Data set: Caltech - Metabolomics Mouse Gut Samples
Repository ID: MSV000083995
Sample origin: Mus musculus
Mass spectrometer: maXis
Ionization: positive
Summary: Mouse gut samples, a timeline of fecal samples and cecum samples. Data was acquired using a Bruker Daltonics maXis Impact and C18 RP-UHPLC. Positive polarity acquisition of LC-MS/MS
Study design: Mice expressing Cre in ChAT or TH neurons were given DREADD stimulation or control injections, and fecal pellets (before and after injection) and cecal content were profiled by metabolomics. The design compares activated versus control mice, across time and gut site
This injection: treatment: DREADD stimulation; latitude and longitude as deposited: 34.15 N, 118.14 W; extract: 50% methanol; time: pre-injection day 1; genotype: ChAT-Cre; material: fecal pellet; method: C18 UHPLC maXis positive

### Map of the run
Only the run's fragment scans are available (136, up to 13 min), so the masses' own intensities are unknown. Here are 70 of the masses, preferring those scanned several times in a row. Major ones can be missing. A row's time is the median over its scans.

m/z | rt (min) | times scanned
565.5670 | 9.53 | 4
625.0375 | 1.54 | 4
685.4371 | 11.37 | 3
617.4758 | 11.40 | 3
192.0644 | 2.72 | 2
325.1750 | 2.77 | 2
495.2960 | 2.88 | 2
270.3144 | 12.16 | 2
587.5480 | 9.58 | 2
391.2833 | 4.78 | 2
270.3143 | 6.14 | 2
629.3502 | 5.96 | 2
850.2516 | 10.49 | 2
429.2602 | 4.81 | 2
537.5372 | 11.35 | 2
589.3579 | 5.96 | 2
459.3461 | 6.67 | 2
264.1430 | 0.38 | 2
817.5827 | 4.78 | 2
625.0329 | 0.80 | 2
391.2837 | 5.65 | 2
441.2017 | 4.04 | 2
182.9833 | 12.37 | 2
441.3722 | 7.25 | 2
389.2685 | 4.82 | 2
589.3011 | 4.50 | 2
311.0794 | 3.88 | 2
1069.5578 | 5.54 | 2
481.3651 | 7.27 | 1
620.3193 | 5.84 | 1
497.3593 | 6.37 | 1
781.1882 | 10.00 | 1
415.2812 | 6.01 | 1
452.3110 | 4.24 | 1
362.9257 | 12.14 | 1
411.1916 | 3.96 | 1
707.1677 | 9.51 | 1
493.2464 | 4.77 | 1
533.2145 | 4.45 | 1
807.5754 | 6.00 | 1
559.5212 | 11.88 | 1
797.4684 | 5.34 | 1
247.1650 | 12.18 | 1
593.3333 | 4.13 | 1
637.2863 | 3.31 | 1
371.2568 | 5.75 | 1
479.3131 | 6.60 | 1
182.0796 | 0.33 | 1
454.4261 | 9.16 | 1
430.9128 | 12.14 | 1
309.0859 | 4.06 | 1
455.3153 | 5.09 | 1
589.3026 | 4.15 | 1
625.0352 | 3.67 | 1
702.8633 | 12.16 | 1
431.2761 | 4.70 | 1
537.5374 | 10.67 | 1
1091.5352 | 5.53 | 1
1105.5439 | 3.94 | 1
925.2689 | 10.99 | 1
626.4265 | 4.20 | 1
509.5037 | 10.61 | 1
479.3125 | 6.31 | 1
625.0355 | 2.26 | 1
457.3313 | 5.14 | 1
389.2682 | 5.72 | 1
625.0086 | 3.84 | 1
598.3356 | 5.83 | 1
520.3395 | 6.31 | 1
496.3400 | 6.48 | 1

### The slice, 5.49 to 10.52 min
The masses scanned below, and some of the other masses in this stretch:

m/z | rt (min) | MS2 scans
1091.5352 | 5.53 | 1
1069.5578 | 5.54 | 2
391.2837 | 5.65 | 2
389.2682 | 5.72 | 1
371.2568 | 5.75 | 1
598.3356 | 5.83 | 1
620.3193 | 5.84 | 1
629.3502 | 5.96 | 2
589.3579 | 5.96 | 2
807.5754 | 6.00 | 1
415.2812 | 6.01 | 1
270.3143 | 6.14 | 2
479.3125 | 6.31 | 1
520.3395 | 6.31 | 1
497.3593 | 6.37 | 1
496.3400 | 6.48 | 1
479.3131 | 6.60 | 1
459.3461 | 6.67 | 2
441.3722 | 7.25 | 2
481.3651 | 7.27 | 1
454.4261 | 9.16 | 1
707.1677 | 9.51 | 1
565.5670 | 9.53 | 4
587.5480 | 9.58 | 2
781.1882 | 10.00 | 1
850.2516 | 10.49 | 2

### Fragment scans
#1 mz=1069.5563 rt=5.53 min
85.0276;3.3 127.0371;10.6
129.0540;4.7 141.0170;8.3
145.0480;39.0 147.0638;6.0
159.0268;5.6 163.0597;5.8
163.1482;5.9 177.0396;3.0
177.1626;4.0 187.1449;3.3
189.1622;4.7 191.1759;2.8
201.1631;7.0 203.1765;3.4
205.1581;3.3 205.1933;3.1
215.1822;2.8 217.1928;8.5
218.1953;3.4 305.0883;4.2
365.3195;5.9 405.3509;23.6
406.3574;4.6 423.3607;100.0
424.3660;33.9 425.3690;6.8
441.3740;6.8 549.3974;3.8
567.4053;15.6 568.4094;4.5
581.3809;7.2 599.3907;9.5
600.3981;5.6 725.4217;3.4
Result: Likely Soyasaponin bg, CC1=C(O)C(=O)CC(OC2CC(C)(C)CC3C4=CCC5C6(C)CCC(OC7OC(C(=O)O)C(O)C(O)C7OC7OC(CO)C(O)C(O)C7OC7OC(C)C(O)C(O)C7O)C(C)(CO)C6CCC5(C)C4(C)CCC23C)O1 or a close isomer (C54H84O21, [M+H]+).
Assigned peaks:
423.3607: C30H47O+
365.3195: C27H41+
217.1928: C16H25+
201.1631: C15H21+
189.1622: C14H21+
177.1626: C13H21+
163.1482: C12H19+
163.0597: C6H11O5+
159.0268: C6H7O5+
147.0638: C6H11O4+
145.0480: C6H9O4+
141.0170: C6H5O4+
129.0540: C6H9O3+
127.0371: C6H7O3+

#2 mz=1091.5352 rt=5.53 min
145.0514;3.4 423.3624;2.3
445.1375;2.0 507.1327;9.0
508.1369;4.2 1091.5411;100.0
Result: Elutes with scan 1, and the two masses fit one molecule, C54H84O21, as [M+H]+ there and [M+Na]+ here. Likely Soyasaponin bg, CC1=C(O)C(=O)CC(OC2CC(C)(C)CC3C4=CCC5C6(C)CCC(OC7OC(C(=O)O)C(O)C(O)C7OC7OC(CO)C(O)C(O)C7OC7OC(C)C(O)C(O)C7O)C(C)(CO)C6CCC5(C)C4(C)CCC23C)O1 or a close isomer (C54H84O21, [M+Na]+). Class: Prenol lipids.
Assigned peaks:
1091.5411: C54H84NaO21+ (precursor)
423.3624: C30H47O+

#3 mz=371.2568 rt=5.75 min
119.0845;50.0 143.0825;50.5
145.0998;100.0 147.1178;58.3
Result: Tentative composition C24H35O3+.
Assigned peaks:
145.0998: C11H13+
119.0845: C9H11+

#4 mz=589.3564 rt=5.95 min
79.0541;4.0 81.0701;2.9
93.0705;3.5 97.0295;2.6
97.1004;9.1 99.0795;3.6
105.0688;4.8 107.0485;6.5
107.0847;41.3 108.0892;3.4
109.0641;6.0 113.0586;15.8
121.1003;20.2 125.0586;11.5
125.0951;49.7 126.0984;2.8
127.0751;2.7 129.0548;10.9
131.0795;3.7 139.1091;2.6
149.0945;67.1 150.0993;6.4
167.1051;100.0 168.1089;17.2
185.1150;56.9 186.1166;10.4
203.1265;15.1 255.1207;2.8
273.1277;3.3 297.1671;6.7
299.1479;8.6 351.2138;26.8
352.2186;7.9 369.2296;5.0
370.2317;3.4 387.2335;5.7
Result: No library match. Candidate ion formulas, none certain: C30H53O11+, score 0.29. Low-mass fragments fit 121.1003 C9H13+, 107.0847 C8H11+, 97.1004 C7H13+.

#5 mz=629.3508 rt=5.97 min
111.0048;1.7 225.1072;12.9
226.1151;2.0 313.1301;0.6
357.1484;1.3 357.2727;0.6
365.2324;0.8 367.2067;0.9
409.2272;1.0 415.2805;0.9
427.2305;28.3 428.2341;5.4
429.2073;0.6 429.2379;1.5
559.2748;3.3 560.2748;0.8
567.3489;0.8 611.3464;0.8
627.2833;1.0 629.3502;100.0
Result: Tentative composition C30H54NaO12+.
Assigned peaks:
629.3502: C30H54NaO12+ (precursor)
225.1072: C10H18NaO4+
111.0048: C3H4NaO3+

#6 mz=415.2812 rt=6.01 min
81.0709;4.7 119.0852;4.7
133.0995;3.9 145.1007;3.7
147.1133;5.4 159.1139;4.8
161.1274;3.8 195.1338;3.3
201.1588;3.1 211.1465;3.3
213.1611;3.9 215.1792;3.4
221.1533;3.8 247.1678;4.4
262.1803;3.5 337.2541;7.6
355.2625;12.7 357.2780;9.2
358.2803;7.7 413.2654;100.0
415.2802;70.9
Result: Ion formula C24H40NaO4+; adduct and structure open.

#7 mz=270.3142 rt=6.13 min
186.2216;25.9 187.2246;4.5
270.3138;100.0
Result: Ion formula C18H40N+; adduct and structure open.
Assigned peaks:
270.3138: C18H40N+ (precursor)
186.2216: C12H28N+

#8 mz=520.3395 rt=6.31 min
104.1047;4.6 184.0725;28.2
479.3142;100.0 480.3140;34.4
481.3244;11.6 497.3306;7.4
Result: Ion formula C26H51NO7P+; adduct and structure open. A better scan would help confirm this.

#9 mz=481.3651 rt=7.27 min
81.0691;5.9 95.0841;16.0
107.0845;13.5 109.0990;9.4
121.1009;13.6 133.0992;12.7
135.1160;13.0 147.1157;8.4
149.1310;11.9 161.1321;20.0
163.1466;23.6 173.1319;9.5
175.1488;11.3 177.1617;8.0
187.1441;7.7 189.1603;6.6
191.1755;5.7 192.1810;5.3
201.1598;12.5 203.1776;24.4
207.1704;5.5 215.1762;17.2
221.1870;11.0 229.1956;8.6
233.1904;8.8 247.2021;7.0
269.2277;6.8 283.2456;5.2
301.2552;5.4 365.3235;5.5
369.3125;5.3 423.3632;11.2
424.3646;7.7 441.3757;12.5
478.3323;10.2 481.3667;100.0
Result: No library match. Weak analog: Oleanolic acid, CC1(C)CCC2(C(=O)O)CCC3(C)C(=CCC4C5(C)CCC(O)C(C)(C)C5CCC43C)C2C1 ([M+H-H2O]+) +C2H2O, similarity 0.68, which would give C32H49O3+. Formula: undetermined. Low-mass fragments fit 173.1319 C13H17+, 161.1321 C12H17+, 147.1157 C11H15+, 135.1160 C10H15+, 121.1009 C9H13+.

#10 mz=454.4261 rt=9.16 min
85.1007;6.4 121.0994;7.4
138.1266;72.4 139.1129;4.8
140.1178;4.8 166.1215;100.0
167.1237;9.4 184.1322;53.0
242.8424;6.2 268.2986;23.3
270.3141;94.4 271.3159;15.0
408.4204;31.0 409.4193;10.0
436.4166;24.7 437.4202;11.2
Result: Tentatively 10-(octadecylamino)-10-oxodecanoic acid, CCCCCCCCCCCCCCCCCCNC(=O)CCCCCCCCC(=O)O or a related isomer (C28H55NO3, [M+H]+).
Assigned peaks:
408.4204: C27H54NO+
270.3141: C18H40N+
268.2986: C18H38N+
184.1322: C10H18NO2+
166.1215: C10H16NO+
138.1266: C9H16N+
121.0994: C9H13+
85.1007: C6H13+

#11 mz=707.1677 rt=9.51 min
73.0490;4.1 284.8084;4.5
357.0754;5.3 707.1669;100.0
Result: Likely siloxane background ion. A better scan would help confirm this.

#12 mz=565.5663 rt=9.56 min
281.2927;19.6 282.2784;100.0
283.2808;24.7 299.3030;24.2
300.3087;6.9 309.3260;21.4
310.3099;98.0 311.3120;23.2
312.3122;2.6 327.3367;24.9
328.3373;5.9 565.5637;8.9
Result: Likely N-[2-(hexadecanoylamino)ethyl]octadecanamide, CCCCCCCCCCCCCCCCCC(=O)NCCNC(=O)CCCCCCCCCCCCCCC or a close isomer (C36H72N2O2, [M+H]+). Class: Fatty Acyls.
Assigned peaks:
565.5637: C36H73N2O2+ (precursor)
327.3367: C20H43N2O+
310.3099: C20H40NO+
309.3260: C20H41N2+
299.3030: C18H39N2O+
282.2784: C18H36NO+
281.2927: C18H37N2+

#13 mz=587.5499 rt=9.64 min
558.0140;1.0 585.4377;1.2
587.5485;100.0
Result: Appears at about the same time as scan 12, and together they fit one molecule, C36H72N2O2, as [M+H]+ there and [M+Na]+ here. That would make the ion C36H72N2NaO2+.

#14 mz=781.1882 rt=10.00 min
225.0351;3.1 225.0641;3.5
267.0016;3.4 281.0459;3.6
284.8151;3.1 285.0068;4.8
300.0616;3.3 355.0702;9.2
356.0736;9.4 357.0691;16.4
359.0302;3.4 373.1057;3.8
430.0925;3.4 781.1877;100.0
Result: Likely siloxane background ion. A better scan would help confirm this.

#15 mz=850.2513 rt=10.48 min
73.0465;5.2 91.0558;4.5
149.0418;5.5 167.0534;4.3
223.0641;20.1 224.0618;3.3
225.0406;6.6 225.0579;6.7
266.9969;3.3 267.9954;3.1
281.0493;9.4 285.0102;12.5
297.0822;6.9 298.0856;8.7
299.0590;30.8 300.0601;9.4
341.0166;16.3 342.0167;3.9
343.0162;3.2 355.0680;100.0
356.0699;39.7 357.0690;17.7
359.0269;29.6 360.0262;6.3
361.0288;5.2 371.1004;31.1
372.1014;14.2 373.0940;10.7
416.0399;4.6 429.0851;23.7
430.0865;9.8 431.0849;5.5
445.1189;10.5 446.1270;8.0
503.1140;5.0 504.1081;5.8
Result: Likely siloxane background ion.

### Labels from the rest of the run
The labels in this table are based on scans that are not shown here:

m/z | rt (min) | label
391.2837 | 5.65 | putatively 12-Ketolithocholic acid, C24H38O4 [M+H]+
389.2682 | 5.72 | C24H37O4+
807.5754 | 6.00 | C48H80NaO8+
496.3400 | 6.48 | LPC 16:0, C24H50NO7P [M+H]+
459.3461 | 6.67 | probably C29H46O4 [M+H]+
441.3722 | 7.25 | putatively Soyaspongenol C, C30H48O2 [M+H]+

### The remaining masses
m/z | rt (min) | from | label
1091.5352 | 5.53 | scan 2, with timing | probably [M+Na]+ of the molecule that gives 1069.5578 (likely Soyasaponin bg or an isomer)
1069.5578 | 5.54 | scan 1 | likely Soyasaponin bg or an isomer, C54H84O21 [M+H]+
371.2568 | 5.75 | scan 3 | tentatively C24H35O3+
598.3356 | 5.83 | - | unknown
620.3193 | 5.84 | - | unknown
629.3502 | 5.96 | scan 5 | tentatively C30H54NaO12+
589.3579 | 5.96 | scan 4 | unknown
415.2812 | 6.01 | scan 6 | probably C24H40NaO4+
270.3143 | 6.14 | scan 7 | C18H40N+
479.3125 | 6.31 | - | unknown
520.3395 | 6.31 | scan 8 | probably C26H51NO7P+
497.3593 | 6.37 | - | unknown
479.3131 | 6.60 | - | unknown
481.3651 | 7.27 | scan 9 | unknown
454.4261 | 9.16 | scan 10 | tentatively 10-(octadecylamino)-10-oxodecanoic acid or an isomer, C28H55NO3 [M+H]+, usually a lab contaminant
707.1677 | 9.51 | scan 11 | probably a siloxane background ion
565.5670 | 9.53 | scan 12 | likely N-[2-(hexadecanoylamino)ethyl]octadecanamide or an isomer, C36H72N2O2 [M+H]+, usually a lab contaminant
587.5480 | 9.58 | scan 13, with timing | probably [M+Na]+ of the molecule that gives 565.5670 (likely N-[2-(hexadecanoylamino)ethyl]octadecanamide or an isomer), usually a lab contaminant
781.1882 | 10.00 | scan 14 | probably a siloxane background ion
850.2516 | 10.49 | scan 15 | probably a siloxane background ion

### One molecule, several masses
- At 5.54 min, 2 masses probably come from one molecule, likely Soyasaponin bg or an isomer (C54H84O21): 1069.5578 [M+H]+ and 1091.5352 [M+Na]+.
- At 9.53 min, 2 masses probably come from one molecule, likely N-[2-(hexadecanoylamino)ethyl]octadecanamide or an isomer (C36H72N2O2), usually a lab contaminant: 565.5670 [M+H]+ and 587.5480 [M+Na]+.